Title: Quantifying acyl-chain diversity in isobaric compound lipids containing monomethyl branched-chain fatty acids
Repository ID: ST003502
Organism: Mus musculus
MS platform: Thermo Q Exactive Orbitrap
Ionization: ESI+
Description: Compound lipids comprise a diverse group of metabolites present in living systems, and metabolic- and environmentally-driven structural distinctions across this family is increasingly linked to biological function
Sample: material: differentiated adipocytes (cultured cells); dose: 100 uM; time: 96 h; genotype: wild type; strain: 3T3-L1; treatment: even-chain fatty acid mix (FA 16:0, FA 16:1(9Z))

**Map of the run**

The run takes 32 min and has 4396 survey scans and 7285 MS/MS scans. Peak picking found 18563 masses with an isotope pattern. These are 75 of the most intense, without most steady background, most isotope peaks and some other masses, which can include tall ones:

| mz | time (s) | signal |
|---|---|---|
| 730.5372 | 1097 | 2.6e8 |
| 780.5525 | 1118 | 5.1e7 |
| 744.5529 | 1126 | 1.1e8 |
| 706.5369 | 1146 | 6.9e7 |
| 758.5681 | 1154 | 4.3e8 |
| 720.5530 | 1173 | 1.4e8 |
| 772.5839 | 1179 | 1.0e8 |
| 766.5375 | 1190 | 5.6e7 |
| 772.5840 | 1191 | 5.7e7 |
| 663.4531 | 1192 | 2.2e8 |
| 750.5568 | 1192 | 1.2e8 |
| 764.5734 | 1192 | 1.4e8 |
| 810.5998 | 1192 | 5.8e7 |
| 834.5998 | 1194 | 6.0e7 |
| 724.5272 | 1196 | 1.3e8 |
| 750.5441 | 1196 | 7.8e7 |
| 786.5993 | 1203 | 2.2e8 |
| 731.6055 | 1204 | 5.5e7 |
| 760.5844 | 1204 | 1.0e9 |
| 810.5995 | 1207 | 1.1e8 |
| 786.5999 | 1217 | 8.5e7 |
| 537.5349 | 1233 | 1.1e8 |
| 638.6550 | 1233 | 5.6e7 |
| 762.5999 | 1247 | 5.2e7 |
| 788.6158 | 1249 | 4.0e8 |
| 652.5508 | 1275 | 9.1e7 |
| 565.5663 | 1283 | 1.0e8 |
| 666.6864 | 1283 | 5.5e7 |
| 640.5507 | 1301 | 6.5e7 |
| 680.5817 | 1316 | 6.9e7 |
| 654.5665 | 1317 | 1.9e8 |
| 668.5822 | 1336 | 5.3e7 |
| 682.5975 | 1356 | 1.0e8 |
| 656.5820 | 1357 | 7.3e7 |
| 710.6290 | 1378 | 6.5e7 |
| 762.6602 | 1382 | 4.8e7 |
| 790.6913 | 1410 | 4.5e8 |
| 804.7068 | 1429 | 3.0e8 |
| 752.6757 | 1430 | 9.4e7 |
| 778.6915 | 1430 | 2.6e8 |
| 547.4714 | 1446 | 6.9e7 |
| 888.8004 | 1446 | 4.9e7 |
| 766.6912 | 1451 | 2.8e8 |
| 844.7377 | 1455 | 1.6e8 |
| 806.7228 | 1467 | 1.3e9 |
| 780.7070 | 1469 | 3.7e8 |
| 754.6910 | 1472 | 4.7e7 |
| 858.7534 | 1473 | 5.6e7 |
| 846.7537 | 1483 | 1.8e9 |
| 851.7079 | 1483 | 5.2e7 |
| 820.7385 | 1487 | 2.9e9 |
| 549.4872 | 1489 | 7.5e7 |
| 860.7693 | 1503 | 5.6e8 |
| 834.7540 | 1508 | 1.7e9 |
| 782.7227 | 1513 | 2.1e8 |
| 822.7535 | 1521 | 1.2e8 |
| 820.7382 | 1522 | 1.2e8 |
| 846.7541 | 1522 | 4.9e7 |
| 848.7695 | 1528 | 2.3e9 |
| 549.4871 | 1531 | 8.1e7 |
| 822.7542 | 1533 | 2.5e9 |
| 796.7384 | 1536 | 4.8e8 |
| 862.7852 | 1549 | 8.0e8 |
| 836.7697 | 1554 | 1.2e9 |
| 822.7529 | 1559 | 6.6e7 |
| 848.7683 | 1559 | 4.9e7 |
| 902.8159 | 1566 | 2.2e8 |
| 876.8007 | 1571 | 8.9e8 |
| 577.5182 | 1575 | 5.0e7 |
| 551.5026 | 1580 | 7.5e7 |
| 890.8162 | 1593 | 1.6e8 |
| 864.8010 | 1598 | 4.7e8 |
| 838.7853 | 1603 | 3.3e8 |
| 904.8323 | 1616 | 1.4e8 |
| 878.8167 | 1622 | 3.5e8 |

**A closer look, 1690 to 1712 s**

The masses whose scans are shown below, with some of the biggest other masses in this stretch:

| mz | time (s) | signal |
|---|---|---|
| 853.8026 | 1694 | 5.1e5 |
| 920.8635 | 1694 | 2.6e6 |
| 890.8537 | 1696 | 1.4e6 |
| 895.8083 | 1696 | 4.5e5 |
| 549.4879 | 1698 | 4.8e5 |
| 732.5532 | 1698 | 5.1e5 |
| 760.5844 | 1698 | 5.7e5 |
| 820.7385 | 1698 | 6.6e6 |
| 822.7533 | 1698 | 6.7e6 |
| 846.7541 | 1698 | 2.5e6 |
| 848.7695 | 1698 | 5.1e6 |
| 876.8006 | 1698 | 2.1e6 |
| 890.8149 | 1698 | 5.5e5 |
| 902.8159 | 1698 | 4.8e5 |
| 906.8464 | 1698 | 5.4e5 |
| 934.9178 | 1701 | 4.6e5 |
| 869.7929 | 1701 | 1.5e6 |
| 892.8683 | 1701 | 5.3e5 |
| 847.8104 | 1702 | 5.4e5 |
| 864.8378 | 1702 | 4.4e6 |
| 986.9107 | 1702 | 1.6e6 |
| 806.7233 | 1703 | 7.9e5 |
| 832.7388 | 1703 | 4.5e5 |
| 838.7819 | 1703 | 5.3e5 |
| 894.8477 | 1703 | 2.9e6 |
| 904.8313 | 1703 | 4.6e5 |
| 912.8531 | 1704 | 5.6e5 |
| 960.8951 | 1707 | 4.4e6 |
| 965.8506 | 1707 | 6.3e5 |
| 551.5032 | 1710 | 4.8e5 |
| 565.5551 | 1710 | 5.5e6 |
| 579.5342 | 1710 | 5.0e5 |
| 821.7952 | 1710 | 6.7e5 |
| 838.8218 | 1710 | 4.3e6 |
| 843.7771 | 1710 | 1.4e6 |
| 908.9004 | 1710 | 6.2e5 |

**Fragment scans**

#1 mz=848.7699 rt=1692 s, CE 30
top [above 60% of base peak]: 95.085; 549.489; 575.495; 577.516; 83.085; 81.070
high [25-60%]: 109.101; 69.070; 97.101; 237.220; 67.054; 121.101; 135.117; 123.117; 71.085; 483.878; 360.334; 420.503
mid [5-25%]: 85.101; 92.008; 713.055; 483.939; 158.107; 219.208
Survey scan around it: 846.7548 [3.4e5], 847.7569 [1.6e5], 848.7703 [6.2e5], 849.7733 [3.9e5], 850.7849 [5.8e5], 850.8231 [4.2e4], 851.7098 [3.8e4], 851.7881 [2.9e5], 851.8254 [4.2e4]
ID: Likely formula C53H98O6 ([M+NH4]+, ion C53H102NO6+). (p = 0.96). Class: Glycerolipids.
Annotated peaks:
67.054: C5H7+
69.070: C5H9+
71.085: C5H11+
81.070: C6H9+
83.085: C6H11+
85.101: C6H13+
95.085: C7H11+
97.101: C7H13+
109.101: C8H13+
121.101: C9H13+
123.117: C9H15+
135.117: C10H15+
237.220: C16H29O+
577.516: C37H69O4+

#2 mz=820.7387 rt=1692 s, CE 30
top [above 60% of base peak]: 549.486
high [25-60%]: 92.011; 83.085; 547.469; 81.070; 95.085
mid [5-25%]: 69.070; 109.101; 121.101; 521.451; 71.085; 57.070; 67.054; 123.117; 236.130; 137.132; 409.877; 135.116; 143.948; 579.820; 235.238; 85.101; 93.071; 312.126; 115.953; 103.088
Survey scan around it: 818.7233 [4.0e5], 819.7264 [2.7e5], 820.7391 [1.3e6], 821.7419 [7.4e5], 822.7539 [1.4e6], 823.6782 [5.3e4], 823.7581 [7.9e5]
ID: Level 3: TG 48:2 | C51H94O6 | [M+NH4]+. Only the total of carbons and double bonds is known.
Annotated peaks:
57.070: C4H9+
67.054: C5H7+
69.070: C5H9+
71.085: C5H11+
81.070: C6H9+
83.085: C6H11+
85.101: C6H13+
95.085: C7H11+
109.101: C8H13+
121.101: C9H13+
123.117: C9H15+
135.116: C10H15+
137.132: C10H17+
547.469: C35H63O4+
549.486: C35H65O4+

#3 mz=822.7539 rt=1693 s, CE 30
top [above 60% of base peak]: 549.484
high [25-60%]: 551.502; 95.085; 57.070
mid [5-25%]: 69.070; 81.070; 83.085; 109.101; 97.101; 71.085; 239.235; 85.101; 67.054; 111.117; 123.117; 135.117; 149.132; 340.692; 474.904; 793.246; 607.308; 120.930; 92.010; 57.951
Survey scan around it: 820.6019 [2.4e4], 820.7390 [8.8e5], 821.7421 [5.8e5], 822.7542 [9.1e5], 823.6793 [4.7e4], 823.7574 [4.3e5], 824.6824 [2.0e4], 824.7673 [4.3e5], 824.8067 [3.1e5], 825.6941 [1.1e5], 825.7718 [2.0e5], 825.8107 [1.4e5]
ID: [M+NH4]+ of TG 48:1, C51H96O6 (rule-based lipid annotation).
Annotated peaks:
57.070: C4H9+
67.054: C5H7+
69.070: C5H9+
71.085: C5H11+
81.070: C6H9+
83.085: C6H11+
85.101: C6H13+
95.085: C7H11+
97.101: C7H13+
109.101: C8H13+
111.117: C8H15+
123.117: C9H15+
135.117: C10H15+
149.132: C11H17+
551.502: C35H67O4+

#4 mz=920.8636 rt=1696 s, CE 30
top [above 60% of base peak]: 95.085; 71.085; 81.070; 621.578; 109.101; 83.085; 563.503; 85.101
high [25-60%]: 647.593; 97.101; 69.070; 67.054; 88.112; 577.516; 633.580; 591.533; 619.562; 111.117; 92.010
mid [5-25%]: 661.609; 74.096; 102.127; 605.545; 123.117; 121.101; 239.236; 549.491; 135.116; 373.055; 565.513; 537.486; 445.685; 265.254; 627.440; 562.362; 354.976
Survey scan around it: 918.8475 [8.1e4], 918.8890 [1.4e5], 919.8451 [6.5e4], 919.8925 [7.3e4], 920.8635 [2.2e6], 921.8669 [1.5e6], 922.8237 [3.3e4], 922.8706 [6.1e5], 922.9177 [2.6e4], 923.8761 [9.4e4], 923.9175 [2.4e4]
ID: Ion formula C58H114NO6+; adduct and structure open. (p = 0.93).
Annotated peaks:
67.054: C5H7+
69.070: C5H9+
71.085: C5H11+
81.070: C6H9+
83.085: C6H11+
85.101: C6H13+
95.085: C7H11+
97.101: C7H13+
109.101: C8H13+
111.117: C8H15+
121.101: C9H13+
123.117: C9H15+
135.116: C10H15+
239.236: C16H31O+
537.486: C34H65O4+
563.503: C36H67O4+
577.516: C37H69O4+
591.533: C38H71O4+
619.562: C40H75O4+
621.578: C40H77O4+
633.580: C41H77O4+
661.609: C43H81O4+

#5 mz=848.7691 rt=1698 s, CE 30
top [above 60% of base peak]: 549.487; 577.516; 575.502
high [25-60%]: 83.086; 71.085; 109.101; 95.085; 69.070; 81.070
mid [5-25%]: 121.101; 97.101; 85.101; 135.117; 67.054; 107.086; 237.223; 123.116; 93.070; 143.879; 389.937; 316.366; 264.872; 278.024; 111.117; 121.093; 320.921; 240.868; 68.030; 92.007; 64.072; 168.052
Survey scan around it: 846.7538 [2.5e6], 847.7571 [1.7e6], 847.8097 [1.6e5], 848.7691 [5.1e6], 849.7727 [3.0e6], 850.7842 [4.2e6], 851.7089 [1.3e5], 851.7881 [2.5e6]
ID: Level 3: TG 50:2 | C53H98O6 | [M+NH4]+. Sum composition; the individual chains are not resolved.
Annotated peaks:
67.054: C5H7+
69.070: C5H9+
71.085: C5H11+
81.070: C6H9+
83.086: C6H11+
85.101: C6H13+
93.070: C7H9+
95.085: C7H11+
97.101: C7H13+
107.086: C8H11+
109.101: C8H13+
111.117: C8H15+
121.101: C9H13+
123.116: C9H15+
135.117: C10H15+
549.487: C35H65O4+
575.502: C37H67O4+
577.516: C37H69O4+

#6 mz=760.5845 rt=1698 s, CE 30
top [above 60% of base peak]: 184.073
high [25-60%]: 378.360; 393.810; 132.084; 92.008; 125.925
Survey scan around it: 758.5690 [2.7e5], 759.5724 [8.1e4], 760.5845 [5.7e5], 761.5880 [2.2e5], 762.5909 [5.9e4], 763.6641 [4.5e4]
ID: Fragments are those of a phosphatidylcholine. Mass fits PC 34:1, C42H82NO8P, as [M+H]+. Only the total of carbons and double bonds is known.
Annotated peaks:
184.073: C5H15NO4P+

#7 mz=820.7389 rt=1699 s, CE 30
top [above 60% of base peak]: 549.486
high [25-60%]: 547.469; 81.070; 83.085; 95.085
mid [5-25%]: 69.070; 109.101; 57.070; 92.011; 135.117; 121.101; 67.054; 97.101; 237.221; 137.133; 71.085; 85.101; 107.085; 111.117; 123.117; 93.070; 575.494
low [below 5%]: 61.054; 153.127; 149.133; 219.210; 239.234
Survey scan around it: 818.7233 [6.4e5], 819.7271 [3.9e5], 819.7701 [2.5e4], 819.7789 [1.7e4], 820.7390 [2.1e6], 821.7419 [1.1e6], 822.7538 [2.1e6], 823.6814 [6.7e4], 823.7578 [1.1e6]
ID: Level 3: TG 48:2 | C51H94O6 | [M+NH4]+. Only the total of carbons and double bonds is known.
Annotated peaks:
57.070: C4H9+
67.054: C5H7+
69.070: C5H9+
71.085: C5H11+
81.070: C6H9+
83.085: C6H11+
85.101: C6H13+
93.070: C7H9+
95.085: C7H11+
97.101: C7H13+
107.085: C8H11+
109.101: C8H13+
111.117: C8H15+
121.101: C9H13+
123.117: C9H15+
135.117: C10H15+
137.133: C10H17+
149.133: C11H17+
153.127: C10H17O+
219.210: C16H27+
237.221: C16H29O+
547.469: C35H63O4+
549.486: C35H65O4+

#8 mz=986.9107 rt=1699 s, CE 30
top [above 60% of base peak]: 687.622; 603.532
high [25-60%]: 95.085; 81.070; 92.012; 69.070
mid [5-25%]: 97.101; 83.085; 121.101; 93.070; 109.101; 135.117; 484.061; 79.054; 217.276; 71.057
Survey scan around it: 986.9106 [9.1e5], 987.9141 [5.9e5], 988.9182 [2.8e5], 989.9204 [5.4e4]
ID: [M+NH4]+ of TG 60:3, C63H116O6 (rule-based lipid annotation). Sum composition; the individual chains are not resolved.
Annotated peaks:
69.070: C5H9+
79.054: C6H7+
81.070: C6H9+
83.085: C6H11+
93.070: C7H9+
95.085: C7H11+
97.101: C7H13+
109.101: C8H13+
121.101: C9H13+
135.117: C10H15+
603.532: C39H71O4+

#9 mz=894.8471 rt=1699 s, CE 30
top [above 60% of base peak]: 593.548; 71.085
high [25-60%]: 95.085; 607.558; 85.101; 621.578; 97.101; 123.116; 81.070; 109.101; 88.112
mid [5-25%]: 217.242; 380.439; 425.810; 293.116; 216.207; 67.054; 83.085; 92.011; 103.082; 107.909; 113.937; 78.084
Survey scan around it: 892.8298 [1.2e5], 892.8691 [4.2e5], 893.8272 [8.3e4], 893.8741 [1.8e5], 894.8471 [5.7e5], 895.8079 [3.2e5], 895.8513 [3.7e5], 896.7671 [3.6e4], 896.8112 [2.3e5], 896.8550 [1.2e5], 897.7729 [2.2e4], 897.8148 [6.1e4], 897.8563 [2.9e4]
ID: Ion formula C56H112NO6+; adduct and structure open. (p = 1.00). Class: Glycerolipids.
Annotated peaks:
67.054: C5H7+
71.085: C5H11+
81.070: C6H9+
83.085: C6H11+
85.101: C6H13+
95.085: C7H11+
97.101: C7H13+
109.101: C8H13+
123.116: C9H15+
593.548: C38H73O4+
621.578: C40H77O4+

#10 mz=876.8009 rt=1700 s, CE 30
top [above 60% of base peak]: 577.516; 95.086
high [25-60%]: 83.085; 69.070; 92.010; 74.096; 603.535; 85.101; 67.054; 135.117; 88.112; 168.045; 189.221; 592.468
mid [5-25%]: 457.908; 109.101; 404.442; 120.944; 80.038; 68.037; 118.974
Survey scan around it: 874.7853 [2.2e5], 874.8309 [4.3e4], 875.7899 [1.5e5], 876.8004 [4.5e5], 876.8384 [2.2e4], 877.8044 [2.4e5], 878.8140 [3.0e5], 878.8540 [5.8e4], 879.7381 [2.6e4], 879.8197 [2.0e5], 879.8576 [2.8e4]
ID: Ion formula C55H106NO6+; adduct and structure open. (p = 1.00). Class: Glycerolipids.
Annotated peaks:
67.054: C5H7+
69.070: C5H9+
83.085: C6H11+
85.101: C6H13+
95.086: C7H11+
109.101: C8H13+
135.117: C10H15+
168.045: C11H6NO+
577.516: C37H69O4+
592.468: C36H64O6+•
603.535: C39H71O4+

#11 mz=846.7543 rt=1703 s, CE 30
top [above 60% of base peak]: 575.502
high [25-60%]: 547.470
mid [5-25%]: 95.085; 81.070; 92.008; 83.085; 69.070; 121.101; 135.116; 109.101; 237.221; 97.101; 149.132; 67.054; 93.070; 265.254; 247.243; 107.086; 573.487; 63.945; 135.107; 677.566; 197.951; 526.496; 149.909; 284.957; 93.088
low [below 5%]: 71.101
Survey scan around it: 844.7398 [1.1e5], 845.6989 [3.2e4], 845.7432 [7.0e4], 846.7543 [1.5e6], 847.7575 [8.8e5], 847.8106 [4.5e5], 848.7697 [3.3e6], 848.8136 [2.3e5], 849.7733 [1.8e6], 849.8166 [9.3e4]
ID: Likely formula C53H96O6 ([M+NH4]+, ion C53H100NO6+). (p = 0.94). Class: Glycerolipids.
Annotated peaks:
67.054: C5H7+
69.070: C5H9+
81.070: C6H9+
83.085: C6H11+
93.070: C7H9+
95.085: C7H11+
97.101: C7H13+
107.086: C8H11+
109.101: C8H13+
121.101: C9H13+
135.116: C10H15+
149.132: C11H17+
237.221: C16H29O+
526.496: C36H64NO+
547.470: C35H63O4+
573.487: C37H65O4+
575.502: C37H67O4+

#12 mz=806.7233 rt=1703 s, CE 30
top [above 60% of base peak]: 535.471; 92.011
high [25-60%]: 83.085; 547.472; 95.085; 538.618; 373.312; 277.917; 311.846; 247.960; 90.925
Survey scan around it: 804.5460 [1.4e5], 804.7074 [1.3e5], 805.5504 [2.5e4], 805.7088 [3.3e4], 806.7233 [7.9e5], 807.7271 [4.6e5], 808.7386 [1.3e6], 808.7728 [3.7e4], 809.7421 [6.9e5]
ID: Level 3: TG 47:2 | C50H92O6 | [M+NH4]+. Only the total of carbons and double bonds is known.
Annotated peaks:
83.085: C6H11+
95.085: C7H11+
535.471: C34H63O4+
547.472: C35H63O4+

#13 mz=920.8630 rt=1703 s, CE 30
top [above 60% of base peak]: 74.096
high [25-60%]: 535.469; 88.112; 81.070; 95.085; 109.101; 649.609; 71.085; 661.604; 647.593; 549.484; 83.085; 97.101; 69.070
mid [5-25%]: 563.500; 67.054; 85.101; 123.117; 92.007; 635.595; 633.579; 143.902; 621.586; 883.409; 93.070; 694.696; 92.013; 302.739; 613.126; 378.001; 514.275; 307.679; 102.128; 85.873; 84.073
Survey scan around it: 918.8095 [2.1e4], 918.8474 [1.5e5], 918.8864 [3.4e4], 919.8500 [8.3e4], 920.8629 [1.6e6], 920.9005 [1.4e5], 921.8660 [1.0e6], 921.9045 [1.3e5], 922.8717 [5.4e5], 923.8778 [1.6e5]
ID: Ion formula C58H114NO6+; adduct and structure open. (p = 0.98). Class: Glycerolipids.
Annotated peaks:
67.054: C5H7+
69.070: C5H9+
71.085: C5H11+
81.070: C6H9+
83.085: C6H11+
85.101: C6H13+
93.070: C7H9+
95.085: C7H11+
97.101: C7H13+
109.101: C8H13+
123.117: C9H15+
563.500: C36H67O4+
633.579: C41H77O4+
635.595: C41H79O4+
647.593: C42H79O4+
649.609: C42H81O4+

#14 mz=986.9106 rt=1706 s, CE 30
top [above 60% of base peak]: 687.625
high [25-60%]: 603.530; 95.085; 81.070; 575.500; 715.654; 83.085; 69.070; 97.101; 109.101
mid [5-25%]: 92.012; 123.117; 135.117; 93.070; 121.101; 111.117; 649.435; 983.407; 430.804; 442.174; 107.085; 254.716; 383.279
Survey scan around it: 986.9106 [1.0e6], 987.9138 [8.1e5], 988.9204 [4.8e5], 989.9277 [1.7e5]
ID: [M+NH4]+ of TG 60:3, C63H116O6 (rule-based lipid annotation).
Annotated peaks:
69.070: C5H9+
81.070: C6H9+
83.085: C6H11+
93.070: C7H9+
95.085: C7H11+
97.101: C7H13+
107.085: C8H11+
109.101: C8H13+
111.117: C8H15+
121.101: C9H13+
123.117: C9H15+
135.117: C10H15+
383.279: C22H39O5+
687.625: C45H83O4+

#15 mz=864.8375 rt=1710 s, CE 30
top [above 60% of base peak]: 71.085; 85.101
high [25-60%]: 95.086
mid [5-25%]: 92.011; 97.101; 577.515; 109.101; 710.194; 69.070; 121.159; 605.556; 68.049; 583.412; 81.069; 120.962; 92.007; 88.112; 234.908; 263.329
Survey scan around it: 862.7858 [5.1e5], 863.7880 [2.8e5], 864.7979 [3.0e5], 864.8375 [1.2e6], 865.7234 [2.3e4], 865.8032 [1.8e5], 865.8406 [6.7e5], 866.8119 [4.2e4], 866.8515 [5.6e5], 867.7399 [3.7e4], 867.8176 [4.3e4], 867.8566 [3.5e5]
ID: Tentative composition C55H110NO5+.
Annotated peaks:
69.070: C5H9+
71.085: C5H11+
81.069: C6H9+
85.101: C6H13+
95.086: C7H11+
97.101: C7H13+
109.101: C8H13+

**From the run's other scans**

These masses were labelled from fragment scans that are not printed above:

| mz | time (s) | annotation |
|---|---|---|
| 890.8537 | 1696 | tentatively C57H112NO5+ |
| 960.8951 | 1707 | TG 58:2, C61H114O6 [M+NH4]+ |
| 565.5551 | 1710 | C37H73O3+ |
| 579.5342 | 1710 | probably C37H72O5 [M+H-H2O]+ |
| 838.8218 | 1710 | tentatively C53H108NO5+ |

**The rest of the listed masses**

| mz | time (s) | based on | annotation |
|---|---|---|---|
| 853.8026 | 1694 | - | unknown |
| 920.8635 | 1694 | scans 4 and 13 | C58H114NO6+ |
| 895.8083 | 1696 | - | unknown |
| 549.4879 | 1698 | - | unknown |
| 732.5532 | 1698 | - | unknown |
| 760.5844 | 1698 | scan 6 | PC 34:1, C42H82NO8P [M+H]+ |
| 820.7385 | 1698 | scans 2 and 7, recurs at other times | TG 48:2, C51H94O6 [M+NH4]+ (perhaps background, or a peak's tail) |
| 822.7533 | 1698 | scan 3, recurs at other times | TG 48:1, C51H96O6 [M+NH4]+ (perhaps background, or a peak's tail) |
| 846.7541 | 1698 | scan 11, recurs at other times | probably C53H96O6 [M+NH4]+ (perhaps background, or a peak's tail) |
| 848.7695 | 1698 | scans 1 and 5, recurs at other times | TG 50:2, C53H98O6 [M+NH4]+ (perhaps background, or a peak's tail) |
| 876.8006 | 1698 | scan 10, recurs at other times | C55H106NO6+ (perhaps background, or a peak's tail) |
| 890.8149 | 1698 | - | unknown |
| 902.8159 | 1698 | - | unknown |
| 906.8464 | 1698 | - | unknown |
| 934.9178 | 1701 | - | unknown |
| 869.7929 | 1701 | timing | probably [M+Na]+ of the molecule that gives 864.8378 (tentatively C55H106O5) |
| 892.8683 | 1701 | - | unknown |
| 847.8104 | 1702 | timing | probably [M+H]+ of the molecule that gives 864.8378 (tentatively C55H106O5) |
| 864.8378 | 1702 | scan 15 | tentatively C55H110NO5+, which with 847.8104 and 869.7929 fits [M+NH4]+ of C55H106O5 |
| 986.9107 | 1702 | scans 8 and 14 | TG 60:3, C63H116O6 [M+NH4]+ |
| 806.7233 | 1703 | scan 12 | TG 47:2, C50H92O6 [M+NH4]+ |
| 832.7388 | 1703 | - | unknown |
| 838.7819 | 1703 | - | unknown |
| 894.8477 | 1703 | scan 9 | C56H112NO6+ |
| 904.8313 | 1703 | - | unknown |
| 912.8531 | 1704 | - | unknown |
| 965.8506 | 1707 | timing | probably [M+Na]+ of the molecule that gives 960.8951 (TG 58:2) |
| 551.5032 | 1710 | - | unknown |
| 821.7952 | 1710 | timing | probably [M+H]+ of the molecule that gives 838.8218 (tentatively C53H104O5) |
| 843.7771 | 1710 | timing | probably [M+Na]+ of the molecule that gives 838.8218 (tentatively C53H104O5) |
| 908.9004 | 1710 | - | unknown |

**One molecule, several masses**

- At 1702 s, 3 masses probably come from one molecule, C55H106O5: 864.8378 [M+NH4]+, 847.8104 [M+H]+ and 869.7929 [M+Na]+.
- At 1707 s, 2 masses probably come from one molecule, TG 58:2 (C61H114O6): 960.8951 [M+NH4]+ and 965.8506 [M+Na]+.
- At 1710 s, 3 masses probably come from one molecule, C53H104O5: 838.8218 [M+NH4]+, 821.7952 [M+H]+ and 843.7771 [M+Na]+.